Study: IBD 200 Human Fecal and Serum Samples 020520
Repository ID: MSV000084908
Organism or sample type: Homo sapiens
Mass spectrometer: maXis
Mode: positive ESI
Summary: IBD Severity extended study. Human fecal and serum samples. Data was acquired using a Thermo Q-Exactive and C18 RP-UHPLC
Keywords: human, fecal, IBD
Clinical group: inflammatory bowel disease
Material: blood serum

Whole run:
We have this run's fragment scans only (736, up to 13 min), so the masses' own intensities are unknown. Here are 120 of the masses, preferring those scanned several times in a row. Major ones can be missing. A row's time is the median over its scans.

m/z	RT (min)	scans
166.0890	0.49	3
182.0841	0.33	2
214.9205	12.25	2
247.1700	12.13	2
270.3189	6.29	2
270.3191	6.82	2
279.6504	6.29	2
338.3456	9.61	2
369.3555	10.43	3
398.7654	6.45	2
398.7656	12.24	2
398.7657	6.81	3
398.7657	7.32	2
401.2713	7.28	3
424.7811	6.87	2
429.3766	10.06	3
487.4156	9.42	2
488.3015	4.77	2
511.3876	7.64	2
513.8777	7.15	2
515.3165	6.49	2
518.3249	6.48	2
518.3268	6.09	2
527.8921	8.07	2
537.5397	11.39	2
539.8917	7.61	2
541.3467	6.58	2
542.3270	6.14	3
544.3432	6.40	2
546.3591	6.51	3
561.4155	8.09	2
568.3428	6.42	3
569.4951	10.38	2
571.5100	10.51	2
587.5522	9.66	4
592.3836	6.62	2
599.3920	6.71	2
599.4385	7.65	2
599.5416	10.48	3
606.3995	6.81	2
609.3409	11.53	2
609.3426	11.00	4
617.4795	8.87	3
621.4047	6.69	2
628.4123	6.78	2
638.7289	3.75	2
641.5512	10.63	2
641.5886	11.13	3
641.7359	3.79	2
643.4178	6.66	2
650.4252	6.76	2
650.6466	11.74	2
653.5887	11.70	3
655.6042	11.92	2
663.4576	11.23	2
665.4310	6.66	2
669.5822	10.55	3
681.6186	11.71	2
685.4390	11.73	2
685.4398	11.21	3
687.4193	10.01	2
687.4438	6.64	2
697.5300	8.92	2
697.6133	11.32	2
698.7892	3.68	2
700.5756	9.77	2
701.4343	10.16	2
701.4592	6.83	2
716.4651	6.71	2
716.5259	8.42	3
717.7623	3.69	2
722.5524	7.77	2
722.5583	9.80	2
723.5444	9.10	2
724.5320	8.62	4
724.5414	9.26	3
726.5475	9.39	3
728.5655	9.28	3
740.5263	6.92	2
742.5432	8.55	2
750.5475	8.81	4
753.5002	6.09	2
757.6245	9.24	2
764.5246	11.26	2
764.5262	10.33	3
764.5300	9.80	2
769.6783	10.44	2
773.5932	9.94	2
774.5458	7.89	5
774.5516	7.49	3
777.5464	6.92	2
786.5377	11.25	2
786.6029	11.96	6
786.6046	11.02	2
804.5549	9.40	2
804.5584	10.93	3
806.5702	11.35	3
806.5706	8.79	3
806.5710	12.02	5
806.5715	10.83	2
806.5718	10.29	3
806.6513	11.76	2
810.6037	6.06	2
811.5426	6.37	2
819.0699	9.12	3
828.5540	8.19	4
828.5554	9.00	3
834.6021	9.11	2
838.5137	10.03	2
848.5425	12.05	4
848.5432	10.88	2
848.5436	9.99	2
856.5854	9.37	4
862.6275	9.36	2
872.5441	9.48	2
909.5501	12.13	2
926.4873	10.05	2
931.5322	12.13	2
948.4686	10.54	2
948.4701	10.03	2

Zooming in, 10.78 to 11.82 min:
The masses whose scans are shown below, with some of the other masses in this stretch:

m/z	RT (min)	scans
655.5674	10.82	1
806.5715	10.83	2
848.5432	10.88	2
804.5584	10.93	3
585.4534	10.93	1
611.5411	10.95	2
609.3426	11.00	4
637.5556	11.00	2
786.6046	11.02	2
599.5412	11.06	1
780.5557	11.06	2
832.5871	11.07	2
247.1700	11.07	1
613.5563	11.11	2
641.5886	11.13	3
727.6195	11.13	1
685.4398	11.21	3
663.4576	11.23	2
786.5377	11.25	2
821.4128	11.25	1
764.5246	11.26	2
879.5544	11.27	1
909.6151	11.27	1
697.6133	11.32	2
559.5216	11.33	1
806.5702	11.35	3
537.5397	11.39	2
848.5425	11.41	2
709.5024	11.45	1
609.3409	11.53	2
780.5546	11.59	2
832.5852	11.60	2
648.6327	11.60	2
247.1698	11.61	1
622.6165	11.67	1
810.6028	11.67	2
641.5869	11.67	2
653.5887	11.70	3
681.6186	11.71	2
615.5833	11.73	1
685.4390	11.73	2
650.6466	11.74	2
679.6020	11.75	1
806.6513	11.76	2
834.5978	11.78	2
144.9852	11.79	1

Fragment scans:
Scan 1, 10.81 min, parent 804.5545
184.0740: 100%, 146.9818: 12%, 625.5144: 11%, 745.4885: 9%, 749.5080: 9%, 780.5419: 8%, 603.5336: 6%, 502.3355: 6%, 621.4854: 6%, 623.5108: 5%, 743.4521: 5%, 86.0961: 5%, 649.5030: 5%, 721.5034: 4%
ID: Likely the lipid PC 38:7 (C46H78NO8P, [M+H]+). This scan alone may not settle the call.
Peak assignments:
m/z 749.5080 C43H74O8P+
m/z 603.5336 C39H71O4+
m/z 184.0740 C5H15NO4P+
m/z 86.0961 C5H12N+

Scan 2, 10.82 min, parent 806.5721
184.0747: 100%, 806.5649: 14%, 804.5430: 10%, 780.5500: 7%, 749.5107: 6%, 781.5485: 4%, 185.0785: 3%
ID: [M+H]+ of PC 38:6, C46H80NO8P (rule-based lipid annotation).
Peak assignments:
m/z 806.5649 C46H81NO8P+ precursor
m/z 780.5500 C44H79NO8P+
m/z 749.5107 C43H74O8P+
m/z 184.0747 C12H10NO+

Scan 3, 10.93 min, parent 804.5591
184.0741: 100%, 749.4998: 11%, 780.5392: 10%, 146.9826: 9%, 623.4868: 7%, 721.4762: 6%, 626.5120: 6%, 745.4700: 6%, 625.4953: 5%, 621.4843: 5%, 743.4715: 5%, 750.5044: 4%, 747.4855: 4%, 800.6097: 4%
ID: Likely formula C46H78NO8P ([M+H]+, ion C46H79NO8P+).
Peak assignments:
m/z 749.4998 C42H72NO8P+•
m/z 721.4762 C41H70O8P+
m/z 184.0741 C5H15NO4P+

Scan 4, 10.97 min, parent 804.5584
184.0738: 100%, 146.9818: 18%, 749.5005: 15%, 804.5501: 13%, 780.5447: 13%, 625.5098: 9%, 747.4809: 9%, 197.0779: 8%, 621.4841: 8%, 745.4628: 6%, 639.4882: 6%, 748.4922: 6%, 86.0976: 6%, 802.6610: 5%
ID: Likely the lipid PC 38:7 (C46H78NO8P, [M+H]+).
Peak assignments:
m/z 804.5501 C46H79NO8P+ precursor
m/z 749.5005 C42H72NO8P+•
m/z 748.4922 C42H71NO8P+
m/z 639.4882 C41H68O3P+
m/z 184.0738 C5H15NO4P+

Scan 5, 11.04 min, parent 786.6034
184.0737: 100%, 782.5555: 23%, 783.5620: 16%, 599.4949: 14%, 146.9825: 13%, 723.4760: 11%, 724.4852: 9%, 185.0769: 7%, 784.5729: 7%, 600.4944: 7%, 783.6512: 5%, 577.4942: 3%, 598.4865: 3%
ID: Ion formula C44H85NO8P+; adduct and structure open. Class: Glycerophospholipids.
Peak assignments:
m/z 184.0737 C5H15NO4P+

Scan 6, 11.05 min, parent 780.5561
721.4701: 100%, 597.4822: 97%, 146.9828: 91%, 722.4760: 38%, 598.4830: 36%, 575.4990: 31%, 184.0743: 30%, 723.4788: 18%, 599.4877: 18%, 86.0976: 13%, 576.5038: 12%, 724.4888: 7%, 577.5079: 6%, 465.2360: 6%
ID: Ion formula C42H80NNaO8P+; adduct and structure open.
Peak assignments:
m/z 724.4888 C38H72NNaO8P+
m/z 575.4990 C35H68NaO4+
m/z 465.2360 C23H39NaO6P+

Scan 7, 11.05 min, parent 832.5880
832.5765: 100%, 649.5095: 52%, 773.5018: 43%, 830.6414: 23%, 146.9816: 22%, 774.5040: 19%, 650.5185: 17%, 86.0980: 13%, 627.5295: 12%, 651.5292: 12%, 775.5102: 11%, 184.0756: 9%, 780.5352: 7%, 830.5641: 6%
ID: Tentative composition C46H84NNaO8P+.
Peak assignments:
m/z 832.5765 C46H84NNaO8P+ precursor
m/z 775.5102 C42H75NNaO8P+•
m/z 184.0756 C12H10NO+
m/z 146.9816 C2H5NaO4P+

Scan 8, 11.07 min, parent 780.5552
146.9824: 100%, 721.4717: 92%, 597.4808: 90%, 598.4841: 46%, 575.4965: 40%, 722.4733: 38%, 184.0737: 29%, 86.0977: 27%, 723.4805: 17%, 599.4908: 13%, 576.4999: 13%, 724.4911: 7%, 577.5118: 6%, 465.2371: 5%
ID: Likely formula C42H80NO8P ([M+Na]+, ion C42H80NNaO8P+). Class: Glycerophospholipids.
Peak assignments:
m/z 724.4911 C38H72NNaO8P+
m/z 723.4805 C38H71NNaO8P+•
m/z 465.2371 C23H39NaO6P+
m/z 146.9824 C2H5NaO4P+

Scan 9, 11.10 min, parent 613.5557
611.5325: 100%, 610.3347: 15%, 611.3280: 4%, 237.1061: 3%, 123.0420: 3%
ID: Ranked ion formulas (unconfirmed): C36H73N2O5+ 0.22.

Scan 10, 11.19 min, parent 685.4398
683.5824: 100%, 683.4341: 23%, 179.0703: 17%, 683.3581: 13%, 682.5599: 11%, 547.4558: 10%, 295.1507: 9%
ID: Ion formula C42H63NaO4P+; adduct and structure open. Another ion of the same compound would help confirm this.

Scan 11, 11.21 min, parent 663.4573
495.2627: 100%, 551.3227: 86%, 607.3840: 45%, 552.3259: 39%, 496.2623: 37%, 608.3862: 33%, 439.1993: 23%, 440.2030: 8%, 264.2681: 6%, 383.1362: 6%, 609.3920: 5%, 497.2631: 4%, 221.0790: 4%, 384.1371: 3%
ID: [M+H]+, C42H63O4P, CC(C)(C)c1ccc(OP(=O)(Oc2ccc(C(C)(C)C)cc2C(C)(C)C)Oc2ccc(C(C)(C)C)cc2C(C)(C)C)c(C(C)(C)C)c1, Tris(2,4-di-tert-butylphenyl)phosphate [level 2].
Peak assignments:
m/z 495.2627 C30H40O4P+

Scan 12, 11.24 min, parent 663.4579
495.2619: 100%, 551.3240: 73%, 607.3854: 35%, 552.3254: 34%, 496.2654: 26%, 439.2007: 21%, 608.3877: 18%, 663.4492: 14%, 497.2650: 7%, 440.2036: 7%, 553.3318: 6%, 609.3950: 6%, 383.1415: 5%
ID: Tentative composition C42H64O4P+. This scan alone may not settle the call.

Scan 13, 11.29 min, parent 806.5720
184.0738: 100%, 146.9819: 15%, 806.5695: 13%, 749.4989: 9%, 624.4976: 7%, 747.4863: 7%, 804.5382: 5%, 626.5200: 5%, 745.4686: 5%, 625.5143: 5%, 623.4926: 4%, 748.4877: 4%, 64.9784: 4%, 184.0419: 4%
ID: Likely formula C46H80NO8P ([M+H]+, ion C46H81NO8P+).
Peak assignments:
m/z 806.5695 C46H81NO8P+ precursor
m/z 748.4877 C42H71NO8P+
m/z 184.0738 C5H15NO4P+

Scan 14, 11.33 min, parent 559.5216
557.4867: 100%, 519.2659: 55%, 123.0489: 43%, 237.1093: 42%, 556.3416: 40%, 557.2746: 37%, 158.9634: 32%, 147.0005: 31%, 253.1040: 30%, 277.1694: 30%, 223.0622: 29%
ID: Tentative composition C34H68N2NaO2+. Another ion of the same compound would help confirm this.

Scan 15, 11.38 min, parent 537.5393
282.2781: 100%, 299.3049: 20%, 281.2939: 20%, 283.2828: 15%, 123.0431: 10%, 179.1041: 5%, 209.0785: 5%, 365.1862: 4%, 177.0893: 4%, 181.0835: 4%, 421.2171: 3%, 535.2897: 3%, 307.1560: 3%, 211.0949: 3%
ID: Likely N-[2-(hexadecanoylamino)ethyl]hexadecanamide, CCCCCCCCCCCCCCCC(=O)NCCNC(=O)CCCCCCCCCCCCCCC or a close isomer (C34H68N2O2, [M+H]+).
Peak assignments:
m/z 299.3049 C18H39N2O+
m/z 282.2781 C18H36NO+
m/z 281.2939 C18H37N2+
m/z 123.0431 C7H7O2+

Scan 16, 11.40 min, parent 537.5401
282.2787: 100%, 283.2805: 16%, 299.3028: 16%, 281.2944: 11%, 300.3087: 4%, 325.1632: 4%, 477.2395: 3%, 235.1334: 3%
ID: Tentatively N-[2-(hexadecanoylamino)ethyl]hexadecanamide, CCCCCCCCCCCCCCCC(=O)NCCNC(=O)CCCCCCCCCCCCCCC or a related isomer (C34H68N2O2, [M+H]+). This scan alone may not settle the call.
Peak assignments:
m/z 282.2787 C18H36NO+
m/z 281.2944 C18H37N2+

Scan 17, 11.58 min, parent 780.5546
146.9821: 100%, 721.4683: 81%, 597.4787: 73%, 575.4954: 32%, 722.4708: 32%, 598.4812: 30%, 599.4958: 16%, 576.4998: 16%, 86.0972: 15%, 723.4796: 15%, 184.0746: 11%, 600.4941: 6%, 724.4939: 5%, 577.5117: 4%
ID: Likely formula C42H80NO8P ([M+Na]+, ion C42H80NNaO8P+).
Peak assignments:
m/z 723.4796 C38H71NNaO8P+•
m/z 600.4941 C36H67NNaO4+
m/z 184.0746 C12H10NO+
m/z 146.9821 C2H5NaO4P+
m/z 86.0972 C5H12N+

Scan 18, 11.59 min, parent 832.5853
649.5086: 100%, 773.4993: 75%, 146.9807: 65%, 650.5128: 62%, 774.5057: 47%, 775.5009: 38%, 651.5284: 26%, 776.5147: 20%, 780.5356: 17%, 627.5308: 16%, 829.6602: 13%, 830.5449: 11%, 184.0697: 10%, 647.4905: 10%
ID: Tentative composition C46H84NNaO8P+. This scan alone may not settle the call.
Peak assignments:
m/z 776.5147 C42H76NNaO8P+
m/z 774.5057 C42H74NNaO8P+
m/z 146.9807 C2H5NaO4P+

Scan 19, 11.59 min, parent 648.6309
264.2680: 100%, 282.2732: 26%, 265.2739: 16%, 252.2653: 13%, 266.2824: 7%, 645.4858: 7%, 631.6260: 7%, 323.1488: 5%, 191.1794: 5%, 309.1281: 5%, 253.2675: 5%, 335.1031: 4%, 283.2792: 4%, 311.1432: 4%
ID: Tentatively the lipid Cer 42:2;O2 (C42H81NO3, [M+H]+).
Peak assignments:
m/z 266.2824 C18H36N+
m/z 264.2680 C18H34N+
m/z 191.1794 C14H23+

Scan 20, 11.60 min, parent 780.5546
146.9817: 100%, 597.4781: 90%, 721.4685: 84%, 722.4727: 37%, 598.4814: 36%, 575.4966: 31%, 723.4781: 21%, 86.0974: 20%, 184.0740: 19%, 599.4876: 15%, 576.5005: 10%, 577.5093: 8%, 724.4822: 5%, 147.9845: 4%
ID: Likely formula C42H80NO8P ([M+Na]+, ion C42H80NNaO8P+).
Peak assignments:
m/z 723.4781 C38H71NNaO8P+•
m/z 146.9817 C2H5NaO4P+
m/z 86.0974 C5H12N+

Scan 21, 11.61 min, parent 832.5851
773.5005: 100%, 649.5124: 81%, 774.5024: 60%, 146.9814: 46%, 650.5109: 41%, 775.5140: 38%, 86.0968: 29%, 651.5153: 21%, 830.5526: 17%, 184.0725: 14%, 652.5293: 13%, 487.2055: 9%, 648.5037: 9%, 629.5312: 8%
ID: Tentative composition C46H84NNaO8P+. This scan alone may not settle the call.
Peak assignments:
m/z 775.5140 C42H75NNaO8P+•
m/z 774.5024 C42H74NNaO8P+
m/z 146.9814 C2H5NaO4P+
m/z 86.0968 C5H12N+

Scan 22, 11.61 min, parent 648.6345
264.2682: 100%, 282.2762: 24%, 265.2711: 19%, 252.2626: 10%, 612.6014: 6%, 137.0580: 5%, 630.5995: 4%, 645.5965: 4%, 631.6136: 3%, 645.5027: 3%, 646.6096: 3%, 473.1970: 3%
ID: Fragments are those of a ceramide. Mass fits Cer 18:1;O2/24:1, C42H81NO3, as [M+H]+.
Peak assignments:
m/z 264.2682 C18H34N+

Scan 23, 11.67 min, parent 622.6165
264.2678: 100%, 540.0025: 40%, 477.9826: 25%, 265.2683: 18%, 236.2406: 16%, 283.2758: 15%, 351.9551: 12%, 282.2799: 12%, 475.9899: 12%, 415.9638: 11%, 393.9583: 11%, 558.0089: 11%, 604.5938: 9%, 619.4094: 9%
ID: Level 3: Cer 18:1;O2/22:0 | C40H79NO3 | [M+H]+.
Peak assignments:
m/z 282.2799 C18H36NO+
m/z 264.2678 C18H34N+

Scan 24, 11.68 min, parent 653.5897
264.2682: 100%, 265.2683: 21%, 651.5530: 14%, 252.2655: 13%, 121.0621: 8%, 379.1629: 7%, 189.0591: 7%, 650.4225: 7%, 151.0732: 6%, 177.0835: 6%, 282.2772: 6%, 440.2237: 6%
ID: Ion formula C42H78NaO3+; adduct and structure open. Another ion of the same compound would help confirm this. Some main peaks are unassigned, so the spectrum may be mixed.

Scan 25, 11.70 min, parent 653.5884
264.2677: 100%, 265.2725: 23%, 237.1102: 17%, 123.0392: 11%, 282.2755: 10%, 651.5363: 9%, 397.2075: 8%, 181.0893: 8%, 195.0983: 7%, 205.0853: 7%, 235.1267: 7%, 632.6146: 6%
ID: Tentative composition C42H78NaO3+. Another ion of the same compound would help confirm this. Some main peaks are unassigned, so the spectrum may be mixed.

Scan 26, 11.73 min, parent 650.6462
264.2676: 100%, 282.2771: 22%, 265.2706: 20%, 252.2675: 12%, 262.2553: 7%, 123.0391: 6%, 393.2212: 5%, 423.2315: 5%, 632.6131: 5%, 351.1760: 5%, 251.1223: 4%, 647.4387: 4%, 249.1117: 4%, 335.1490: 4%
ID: Cer 18:1;O2/24:0, C42H83NO3, [M+H]+; ceramide by its class-specific fragments.
Peak assignments:
m/z 282.2771 C18H36NO+
m/z 264.2676 C18H34N+
m/z 252.2675 C17H34N+

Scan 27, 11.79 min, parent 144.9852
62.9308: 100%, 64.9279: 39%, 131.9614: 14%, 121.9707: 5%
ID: Likely inorganic or metal-containing ion.

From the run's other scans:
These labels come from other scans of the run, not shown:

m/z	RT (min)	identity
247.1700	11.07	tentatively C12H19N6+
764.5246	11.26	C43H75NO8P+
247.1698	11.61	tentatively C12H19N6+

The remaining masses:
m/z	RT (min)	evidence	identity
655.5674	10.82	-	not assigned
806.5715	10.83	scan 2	PC 38:6, C46H80NO8P [M+H]+
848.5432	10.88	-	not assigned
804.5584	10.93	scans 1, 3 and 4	likely PC 38:7, C46H78NO8P [M+H]+
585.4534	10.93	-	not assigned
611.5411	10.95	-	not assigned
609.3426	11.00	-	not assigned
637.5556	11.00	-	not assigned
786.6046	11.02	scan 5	C44H85NO8P+
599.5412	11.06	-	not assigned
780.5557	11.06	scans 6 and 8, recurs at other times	probably C42H80NO8P [M+Na]+ (perhaps background, or a peak's tail)
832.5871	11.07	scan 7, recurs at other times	tentatively C46H84NNaO8P+ (perhaps background, or a peak's tail)
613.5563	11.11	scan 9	not assigned
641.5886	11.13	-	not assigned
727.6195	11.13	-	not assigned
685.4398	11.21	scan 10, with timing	probably [M+Na]+ of the molecule that gives 663.4576 (putatively Tris(2,4-di-tert-butylphenyl)phosphate), usually a lab contaminant
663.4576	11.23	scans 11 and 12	putatively Tris(2,4-di-tert-butylphenyl)phosphate, C42H63O4P [M+H]+, usually a lab contaminant
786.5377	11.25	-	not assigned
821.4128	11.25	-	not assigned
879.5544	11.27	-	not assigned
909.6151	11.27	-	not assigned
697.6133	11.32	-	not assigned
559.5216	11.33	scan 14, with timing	probably [M+Na]+ of the molecule that gives 537.5397 (likely N-[2-(hexadecanoylamino)ethyl]hexadecanamide or an isomer), usually a lab contaminant
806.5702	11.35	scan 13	probably C46H80NO8P [M+H]+
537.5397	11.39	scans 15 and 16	likely N-[2-(hexadecanoylamino)ethyl]hexadecanamide or an isomer, C34H68N2O2 [M+H]+, usually a lab contaminant
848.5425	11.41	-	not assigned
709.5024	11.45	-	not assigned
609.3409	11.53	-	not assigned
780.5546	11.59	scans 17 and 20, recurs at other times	probably C42H80NO8P [M+Na]+ (perhaps background, or a peak's tail)
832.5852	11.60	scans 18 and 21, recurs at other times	tentatively C46H84NNaO8P+ (perhaps background, or a peak's tail)
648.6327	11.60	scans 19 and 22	Cer 18:1;O2/24:1, C42H81NO3 [M+H]+
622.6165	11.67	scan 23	Cer 18:1;O2/22:0, C40H79NO3 [M+H]+
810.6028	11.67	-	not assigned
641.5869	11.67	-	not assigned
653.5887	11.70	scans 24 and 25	probably C42H78NaO3+ (the spectrum may be mixed)
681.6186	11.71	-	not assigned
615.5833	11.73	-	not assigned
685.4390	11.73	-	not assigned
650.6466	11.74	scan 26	Cer 18:1;O2/24:0, C42H83NO3 [M+H]+
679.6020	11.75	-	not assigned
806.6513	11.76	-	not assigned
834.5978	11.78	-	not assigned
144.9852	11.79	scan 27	probably an inorganic or metal-containing ion

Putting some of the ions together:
- At 11.23 min, 2 masses probably come from one molecule, putatively Tris(2,4-di-tert-butylphenyl)phosphate (C42H63O4P), usually a lab contaminant: 663.4576 [M+H]+ and 685.4398 [M+Na]+.
- At 11.39 min, 2 masses probably come from one molecule, likely N-[2-(hexadecanoylamino)ethyl]hexadecanamide or an isomer (C34H68N2O2), usually a lab contaminant: 537.5397 [M+H]+ and 559.5216 [M+Na]+.